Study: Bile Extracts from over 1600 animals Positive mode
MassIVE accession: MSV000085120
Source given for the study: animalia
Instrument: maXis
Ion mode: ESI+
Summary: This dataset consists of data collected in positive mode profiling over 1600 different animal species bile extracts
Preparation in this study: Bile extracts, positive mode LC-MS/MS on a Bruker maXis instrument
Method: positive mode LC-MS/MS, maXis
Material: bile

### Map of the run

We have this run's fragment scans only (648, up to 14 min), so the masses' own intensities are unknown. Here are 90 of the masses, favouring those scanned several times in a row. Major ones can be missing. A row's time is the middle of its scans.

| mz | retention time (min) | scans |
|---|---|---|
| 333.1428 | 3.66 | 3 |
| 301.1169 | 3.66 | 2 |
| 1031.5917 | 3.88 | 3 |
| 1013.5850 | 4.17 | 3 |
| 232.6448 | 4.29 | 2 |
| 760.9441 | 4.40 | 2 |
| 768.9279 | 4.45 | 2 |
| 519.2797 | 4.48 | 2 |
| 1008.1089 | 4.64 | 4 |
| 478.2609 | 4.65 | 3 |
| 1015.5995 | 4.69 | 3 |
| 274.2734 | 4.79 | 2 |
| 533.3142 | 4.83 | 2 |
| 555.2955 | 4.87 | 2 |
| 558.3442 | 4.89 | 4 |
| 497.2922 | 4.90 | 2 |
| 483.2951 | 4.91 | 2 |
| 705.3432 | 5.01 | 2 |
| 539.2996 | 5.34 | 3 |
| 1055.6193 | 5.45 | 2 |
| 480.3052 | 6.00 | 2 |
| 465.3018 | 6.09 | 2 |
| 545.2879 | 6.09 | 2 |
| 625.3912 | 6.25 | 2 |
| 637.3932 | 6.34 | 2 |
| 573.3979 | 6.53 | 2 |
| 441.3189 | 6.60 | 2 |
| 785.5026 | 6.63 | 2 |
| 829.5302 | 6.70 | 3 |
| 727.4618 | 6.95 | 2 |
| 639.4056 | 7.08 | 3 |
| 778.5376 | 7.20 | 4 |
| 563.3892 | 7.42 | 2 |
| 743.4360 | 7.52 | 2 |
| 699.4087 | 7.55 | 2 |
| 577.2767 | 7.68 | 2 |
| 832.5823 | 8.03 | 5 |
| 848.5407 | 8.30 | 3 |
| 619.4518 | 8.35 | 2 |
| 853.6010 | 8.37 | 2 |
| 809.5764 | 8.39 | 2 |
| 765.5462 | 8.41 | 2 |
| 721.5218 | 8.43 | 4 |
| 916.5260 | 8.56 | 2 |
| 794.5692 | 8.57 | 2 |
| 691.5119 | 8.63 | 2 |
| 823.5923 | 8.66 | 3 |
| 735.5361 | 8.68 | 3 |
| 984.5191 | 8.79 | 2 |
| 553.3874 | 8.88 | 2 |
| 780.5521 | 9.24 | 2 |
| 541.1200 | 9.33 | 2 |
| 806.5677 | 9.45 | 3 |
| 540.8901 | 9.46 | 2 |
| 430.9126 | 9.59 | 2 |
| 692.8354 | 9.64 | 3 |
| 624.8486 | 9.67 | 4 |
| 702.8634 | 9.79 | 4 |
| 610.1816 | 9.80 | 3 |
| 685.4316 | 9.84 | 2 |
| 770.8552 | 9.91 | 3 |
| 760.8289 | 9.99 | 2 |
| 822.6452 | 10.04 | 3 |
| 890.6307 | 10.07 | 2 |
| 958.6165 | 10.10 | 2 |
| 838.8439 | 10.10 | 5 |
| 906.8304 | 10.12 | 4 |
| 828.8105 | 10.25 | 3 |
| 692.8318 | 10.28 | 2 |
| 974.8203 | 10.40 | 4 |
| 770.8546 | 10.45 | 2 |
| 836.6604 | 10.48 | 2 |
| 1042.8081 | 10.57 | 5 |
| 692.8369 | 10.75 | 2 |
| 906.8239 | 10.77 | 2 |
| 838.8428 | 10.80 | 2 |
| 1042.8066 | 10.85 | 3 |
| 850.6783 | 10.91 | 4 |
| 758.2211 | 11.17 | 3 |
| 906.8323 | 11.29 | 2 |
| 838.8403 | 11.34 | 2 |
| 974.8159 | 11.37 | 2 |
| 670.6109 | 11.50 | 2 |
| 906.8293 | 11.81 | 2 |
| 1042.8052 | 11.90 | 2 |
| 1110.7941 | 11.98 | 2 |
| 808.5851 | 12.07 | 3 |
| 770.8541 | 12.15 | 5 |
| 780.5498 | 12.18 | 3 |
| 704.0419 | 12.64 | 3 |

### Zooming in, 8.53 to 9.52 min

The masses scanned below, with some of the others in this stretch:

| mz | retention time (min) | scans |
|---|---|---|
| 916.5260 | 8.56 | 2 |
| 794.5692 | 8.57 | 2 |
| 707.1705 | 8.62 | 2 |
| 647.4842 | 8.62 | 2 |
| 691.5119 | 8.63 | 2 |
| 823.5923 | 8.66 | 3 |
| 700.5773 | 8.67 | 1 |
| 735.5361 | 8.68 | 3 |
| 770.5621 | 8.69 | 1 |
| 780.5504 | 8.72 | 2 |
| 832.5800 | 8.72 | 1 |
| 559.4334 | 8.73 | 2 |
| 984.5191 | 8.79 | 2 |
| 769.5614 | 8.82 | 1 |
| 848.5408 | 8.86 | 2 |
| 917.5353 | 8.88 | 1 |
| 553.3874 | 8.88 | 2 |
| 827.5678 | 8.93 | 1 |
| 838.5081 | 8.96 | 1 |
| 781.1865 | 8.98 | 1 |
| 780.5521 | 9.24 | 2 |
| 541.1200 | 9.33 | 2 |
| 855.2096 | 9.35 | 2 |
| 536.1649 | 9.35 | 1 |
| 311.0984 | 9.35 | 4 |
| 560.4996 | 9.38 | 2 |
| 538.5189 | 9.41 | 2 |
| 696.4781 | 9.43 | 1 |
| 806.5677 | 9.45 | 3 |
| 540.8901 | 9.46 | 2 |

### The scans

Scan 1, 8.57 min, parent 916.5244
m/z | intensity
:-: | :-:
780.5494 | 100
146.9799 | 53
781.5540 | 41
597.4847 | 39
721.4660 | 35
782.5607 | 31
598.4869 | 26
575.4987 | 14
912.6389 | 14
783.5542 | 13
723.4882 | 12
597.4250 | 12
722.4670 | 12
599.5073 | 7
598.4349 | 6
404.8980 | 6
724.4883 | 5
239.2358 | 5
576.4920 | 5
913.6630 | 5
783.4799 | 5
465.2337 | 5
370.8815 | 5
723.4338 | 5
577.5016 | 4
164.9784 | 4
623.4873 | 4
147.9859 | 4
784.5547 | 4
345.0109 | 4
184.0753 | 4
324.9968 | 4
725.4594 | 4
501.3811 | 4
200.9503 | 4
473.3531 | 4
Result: Likely formula C45H84NO13P ([M+K]+, ion C45H84KNO13P+). Likely class: Glycerophospholipids. Another ion of the same compound would help confirm this.
Peaks:
239.2358 C16H31O+

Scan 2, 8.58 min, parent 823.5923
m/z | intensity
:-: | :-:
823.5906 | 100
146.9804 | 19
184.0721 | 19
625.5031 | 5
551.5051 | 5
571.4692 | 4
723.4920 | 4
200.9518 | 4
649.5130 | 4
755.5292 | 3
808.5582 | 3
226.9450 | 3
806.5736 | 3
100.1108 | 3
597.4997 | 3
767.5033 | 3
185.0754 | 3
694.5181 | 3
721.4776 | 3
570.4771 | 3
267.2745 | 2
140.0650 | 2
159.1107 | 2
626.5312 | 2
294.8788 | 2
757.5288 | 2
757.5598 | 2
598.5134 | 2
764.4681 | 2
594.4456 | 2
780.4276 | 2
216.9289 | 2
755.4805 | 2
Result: Ion formula probably C46H84N2O8P+.

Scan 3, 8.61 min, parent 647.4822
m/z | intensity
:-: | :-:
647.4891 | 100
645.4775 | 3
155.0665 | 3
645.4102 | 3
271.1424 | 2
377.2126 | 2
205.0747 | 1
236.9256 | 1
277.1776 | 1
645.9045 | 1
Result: Ion formula C37H68NaO7+; adduct and structure open. This scan alone may not settle the call.

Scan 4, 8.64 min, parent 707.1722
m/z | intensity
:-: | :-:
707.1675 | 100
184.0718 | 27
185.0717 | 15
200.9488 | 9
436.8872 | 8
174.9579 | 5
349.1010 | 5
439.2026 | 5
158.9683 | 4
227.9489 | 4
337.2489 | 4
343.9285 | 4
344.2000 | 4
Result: Likely siloxane background ion. This scan alone may not settle the call.

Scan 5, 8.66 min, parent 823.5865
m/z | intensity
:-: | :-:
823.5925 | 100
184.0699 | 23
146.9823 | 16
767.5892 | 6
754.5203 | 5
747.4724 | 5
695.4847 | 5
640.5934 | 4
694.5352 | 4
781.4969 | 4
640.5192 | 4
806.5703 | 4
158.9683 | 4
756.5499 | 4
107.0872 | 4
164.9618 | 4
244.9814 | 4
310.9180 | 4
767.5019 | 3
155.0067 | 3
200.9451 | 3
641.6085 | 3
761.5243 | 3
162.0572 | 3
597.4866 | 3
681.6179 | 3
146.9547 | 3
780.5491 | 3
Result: Ion formula probably C46H84N2O8P+. This scan alone may not settle the call.

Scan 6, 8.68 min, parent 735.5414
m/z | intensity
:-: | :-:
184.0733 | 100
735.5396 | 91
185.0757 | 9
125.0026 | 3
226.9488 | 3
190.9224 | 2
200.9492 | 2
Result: A weak lead: SM 37:6;O2, C42H75N2O6P, [M+H]+. This scan alone may not settle the call.
Peaks:
735.5396 precursor
184.0733 C5H15NO4P+

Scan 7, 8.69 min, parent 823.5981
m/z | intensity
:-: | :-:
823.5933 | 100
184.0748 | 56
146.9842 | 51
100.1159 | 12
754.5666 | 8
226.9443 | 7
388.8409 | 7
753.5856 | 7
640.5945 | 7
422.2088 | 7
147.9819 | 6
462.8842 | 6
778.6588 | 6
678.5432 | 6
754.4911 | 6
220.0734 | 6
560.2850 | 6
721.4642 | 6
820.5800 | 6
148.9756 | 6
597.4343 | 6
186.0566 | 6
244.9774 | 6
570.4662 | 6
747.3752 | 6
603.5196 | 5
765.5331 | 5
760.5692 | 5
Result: Ion formula probably C46H84N2O8P+.
Peaks:
823.5933 precursor
753.5856 C43H82N2O6P+ loss of C3H2O2
570.4662 C33H65NO4P+
148.9756 C2H2N2O4P+
146.9842 C4H4O4P+

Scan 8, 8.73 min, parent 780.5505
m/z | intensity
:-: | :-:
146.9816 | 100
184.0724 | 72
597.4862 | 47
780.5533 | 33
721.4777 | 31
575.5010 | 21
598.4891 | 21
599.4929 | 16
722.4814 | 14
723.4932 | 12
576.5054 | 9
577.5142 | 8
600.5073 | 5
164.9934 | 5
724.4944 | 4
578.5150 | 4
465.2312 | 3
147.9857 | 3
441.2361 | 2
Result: Likely formula C42H80NO8P ([M+Na]+, ion C42H80NNaO8P+).
Peaks:
780.5533 precursor
723.4932 C39H73NaO8P+ loss of C3H7N
721.4777 C39H71NaO8P+ loss of C3H9N
146.9816 C2H5NaO4P+

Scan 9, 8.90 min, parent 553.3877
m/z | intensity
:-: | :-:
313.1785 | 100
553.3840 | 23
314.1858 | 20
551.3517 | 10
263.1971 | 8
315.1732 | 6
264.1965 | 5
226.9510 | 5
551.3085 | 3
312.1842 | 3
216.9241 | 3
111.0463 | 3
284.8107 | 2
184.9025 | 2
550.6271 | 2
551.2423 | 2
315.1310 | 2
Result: Ion formula probably C30H58NaO5S+.
Peaks:
553.3840 precursor
313.1785 C15H30NaO3S+
263.1971 C15H28NaO2+
Structure candidates for C30H58O5S [M+Na]+, most likely first:
Didodecyl 3,3'-sulphinylbispropionate, CCCCCCCCCCCCOC(=O)CC[S+]([O-])CCC(=O)OCCCCCCCCCCCC: 0.37
other: 0.63

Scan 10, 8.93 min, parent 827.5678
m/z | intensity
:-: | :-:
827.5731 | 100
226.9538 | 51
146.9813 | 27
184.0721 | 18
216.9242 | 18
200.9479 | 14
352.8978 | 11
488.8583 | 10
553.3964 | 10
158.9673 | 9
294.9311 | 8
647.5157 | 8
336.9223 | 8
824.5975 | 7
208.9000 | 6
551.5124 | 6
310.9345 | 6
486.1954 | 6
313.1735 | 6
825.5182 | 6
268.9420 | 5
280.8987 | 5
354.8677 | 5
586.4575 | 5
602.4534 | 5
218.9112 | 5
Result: Ion formula probably C43H85KN2O8P+. Another ion of the same compound would help confirm this.

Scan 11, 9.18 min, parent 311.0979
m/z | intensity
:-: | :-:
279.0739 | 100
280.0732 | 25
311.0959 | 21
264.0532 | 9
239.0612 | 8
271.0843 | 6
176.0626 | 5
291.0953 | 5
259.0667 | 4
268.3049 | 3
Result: Tentatively COC(=O)c1cccnc1Nc1cccc(C(F)(F)F)c1C (C15H13F3N2O2, [M+H]+).
Peaks:
291.0953 C15H13F2N2O2+ loss of HF
279.0739 C14H10F3N2O+ loss of CH4O
239.0612 C11H9F2N2O2+ loss of C4H5F
Structure candidates for C15H13F3N2O2 [M+H]+, most likely first:
COC(=O)c1cccnc1Nc1cccc(C(F)(F)F)c1C: 0.69
other: 0.31

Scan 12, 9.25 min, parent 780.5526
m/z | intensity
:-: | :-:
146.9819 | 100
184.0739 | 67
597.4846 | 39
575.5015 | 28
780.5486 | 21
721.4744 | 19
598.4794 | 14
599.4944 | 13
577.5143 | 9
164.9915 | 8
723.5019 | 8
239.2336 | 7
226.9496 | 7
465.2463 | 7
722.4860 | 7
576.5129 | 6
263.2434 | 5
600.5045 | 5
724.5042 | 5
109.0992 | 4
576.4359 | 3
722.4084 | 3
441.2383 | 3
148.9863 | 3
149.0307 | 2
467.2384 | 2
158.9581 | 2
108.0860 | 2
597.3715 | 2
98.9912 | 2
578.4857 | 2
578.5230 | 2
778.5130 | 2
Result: Ion formula probably C44H79NO8P+.
Peaks:
780.5486 precursor
723.5019 C41H72O8P+ loss of C3H7N
721.4744 C41H70O8P+ loss of C3H9N
575.5015 C37H67O4+

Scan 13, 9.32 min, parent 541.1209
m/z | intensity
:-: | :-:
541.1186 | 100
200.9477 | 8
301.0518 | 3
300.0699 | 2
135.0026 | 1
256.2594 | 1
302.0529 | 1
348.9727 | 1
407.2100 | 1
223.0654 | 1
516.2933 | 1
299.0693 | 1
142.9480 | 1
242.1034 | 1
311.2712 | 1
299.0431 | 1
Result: Likely siloxane background ion. This scan alone may not settle the call.

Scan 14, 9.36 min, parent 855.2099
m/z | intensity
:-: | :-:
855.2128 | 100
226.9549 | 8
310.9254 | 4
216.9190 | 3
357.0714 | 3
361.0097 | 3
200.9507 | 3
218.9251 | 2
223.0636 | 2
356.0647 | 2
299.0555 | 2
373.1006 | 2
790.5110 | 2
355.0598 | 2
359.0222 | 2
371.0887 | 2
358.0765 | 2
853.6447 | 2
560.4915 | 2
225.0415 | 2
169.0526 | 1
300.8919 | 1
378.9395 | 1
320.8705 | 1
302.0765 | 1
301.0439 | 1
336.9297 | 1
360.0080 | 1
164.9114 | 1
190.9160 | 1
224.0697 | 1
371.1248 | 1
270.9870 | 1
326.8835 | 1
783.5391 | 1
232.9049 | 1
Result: Ion formula probably C42H40NaO18+. This scan alone may not settle the call.

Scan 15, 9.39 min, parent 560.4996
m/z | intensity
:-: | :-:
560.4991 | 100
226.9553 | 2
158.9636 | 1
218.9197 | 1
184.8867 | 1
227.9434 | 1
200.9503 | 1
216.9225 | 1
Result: Ion formula C34H67NNaO3+; adduct and structure open. Another ion of the same compound would help confirm this.

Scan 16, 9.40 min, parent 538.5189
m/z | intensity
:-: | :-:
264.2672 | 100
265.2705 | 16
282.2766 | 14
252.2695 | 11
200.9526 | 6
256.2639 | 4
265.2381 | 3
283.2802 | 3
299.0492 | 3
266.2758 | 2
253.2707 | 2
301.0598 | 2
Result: ceramide; Cer 18:1;O2/16:0; C34H67NO3; [M+H]+.
Peaks:
282.2766 C18H36NO+
264.2672 C18H34N+
252.2695 C17H34N+

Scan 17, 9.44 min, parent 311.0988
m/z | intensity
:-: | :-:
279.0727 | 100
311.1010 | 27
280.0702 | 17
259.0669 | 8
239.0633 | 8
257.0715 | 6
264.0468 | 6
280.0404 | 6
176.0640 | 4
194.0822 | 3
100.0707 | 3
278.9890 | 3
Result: Tentatively COC(=O)c1cccnc1Nc1cccc(C(F)(F)F)c1C (C15H13F3N2O2, [M+H]+).
Peaks:
311.1010 precursor
279.0727 C14H10F3N2O+ loss of CH4O
239.0633 C11H9F2N2O2+ loss of C4H5F
Structure candidates for C15H13F3N2O2 [M+H]+, most likely first:
COC(=O)c1cccnc1Nc1cccc(C(F)(F)F)c1C: 0.69
other: 0.31

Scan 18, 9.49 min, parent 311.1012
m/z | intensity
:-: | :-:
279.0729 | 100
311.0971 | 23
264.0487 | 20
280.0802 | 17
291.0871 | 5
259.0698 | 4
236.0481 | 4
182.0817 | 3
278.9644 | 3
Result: Tentatively COC(=O)c1cccnc1Nc1cccc(C(F)(F)F)c1C (C15H13F3N2O2, [M+H]+).
Peaks:
311.0971 precursor
279.0729 C14H10F3N2O+ loss of CH4O
Structure candidates for C15H13F3N2O2 [M+H]+, most likely first:
COC(=O)c1cccnc1Nc1cccc(C(F)(F)F)c1C: 0.69
other: 0.31

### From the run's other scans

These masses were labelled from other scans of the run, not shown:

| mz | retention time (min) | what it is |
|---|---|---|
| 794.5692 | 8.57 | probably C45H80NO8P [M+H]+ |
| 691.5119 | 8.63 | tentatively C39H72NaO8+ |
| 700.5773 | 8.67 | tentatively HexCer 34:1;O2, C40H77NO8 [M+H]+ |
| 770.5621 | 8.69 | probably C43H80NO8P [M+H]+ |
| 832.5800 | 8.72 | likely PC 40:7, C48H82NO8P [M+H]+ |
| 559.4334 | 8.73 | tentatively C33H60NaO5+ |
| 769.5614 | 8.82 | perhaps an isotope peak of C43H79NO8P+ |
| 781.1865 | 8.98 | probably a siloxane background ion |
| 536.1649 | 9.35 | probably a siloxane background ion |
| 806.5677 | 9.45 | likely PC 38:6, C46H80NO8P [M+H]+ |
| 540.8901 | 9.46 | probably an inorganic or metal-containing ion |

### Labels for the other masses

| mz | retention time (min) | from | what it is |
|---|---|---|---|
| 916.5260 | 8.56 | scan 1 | probably C45H84NO13P [M+K]+ |
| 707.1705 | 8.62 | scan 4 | probably a siloxane background ion |
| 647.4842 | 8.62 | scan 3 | probably C37H68NaO7+ |
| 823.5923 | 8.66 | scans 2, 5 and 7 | tentatively C46H84N2O8P+ |
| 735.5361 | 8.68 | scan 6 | tentatively SM 37:6;O2, C42H75N2O6P [M+H]+ |
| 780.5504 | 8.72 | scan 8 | probably C42H80NO8P [M+Na]+ |
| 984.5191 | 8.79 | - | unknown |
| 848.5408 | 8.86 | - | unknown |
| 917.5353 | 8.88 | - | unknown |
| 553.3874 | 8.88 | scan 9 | tentatively C30H58NaO5S+ |
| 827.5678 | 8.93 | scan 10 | tentatively C43H85KN2O8P+ |
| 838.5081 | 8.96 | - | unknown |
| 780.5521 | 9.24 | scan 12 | tentatively C44H79NO8P+ |
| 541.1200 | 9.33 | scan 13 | probably a siloxane background ion |
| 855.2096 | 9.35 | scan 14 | tentatively C42H40NaO18+ |
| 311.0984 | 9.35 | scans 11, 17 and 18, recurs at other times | tentatively COC(=O)c1cccnc1Nc1cccc(C(F)(F)F)c1C, C15H13F3N2O2 [M+H]+ (perhaps background, or a peak's tail) |
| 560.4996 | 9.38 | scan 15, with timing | probably [M+Na]+ of the molecule that gives 538.5189 (Cer 18:1;O2/16:0) |
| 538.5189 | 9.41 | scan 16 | Cer 18:1;O2/16:0, C34H67NO3 [M+H]+ |
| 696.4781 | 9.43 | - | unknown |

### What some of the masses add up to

- At 9.41 min, 2 masses probably come from one molecule, Cer 18:1;O2/16:0 (C34H67NO3): 538.5189 [M+H]+ and 560.4996 [M+Na]+.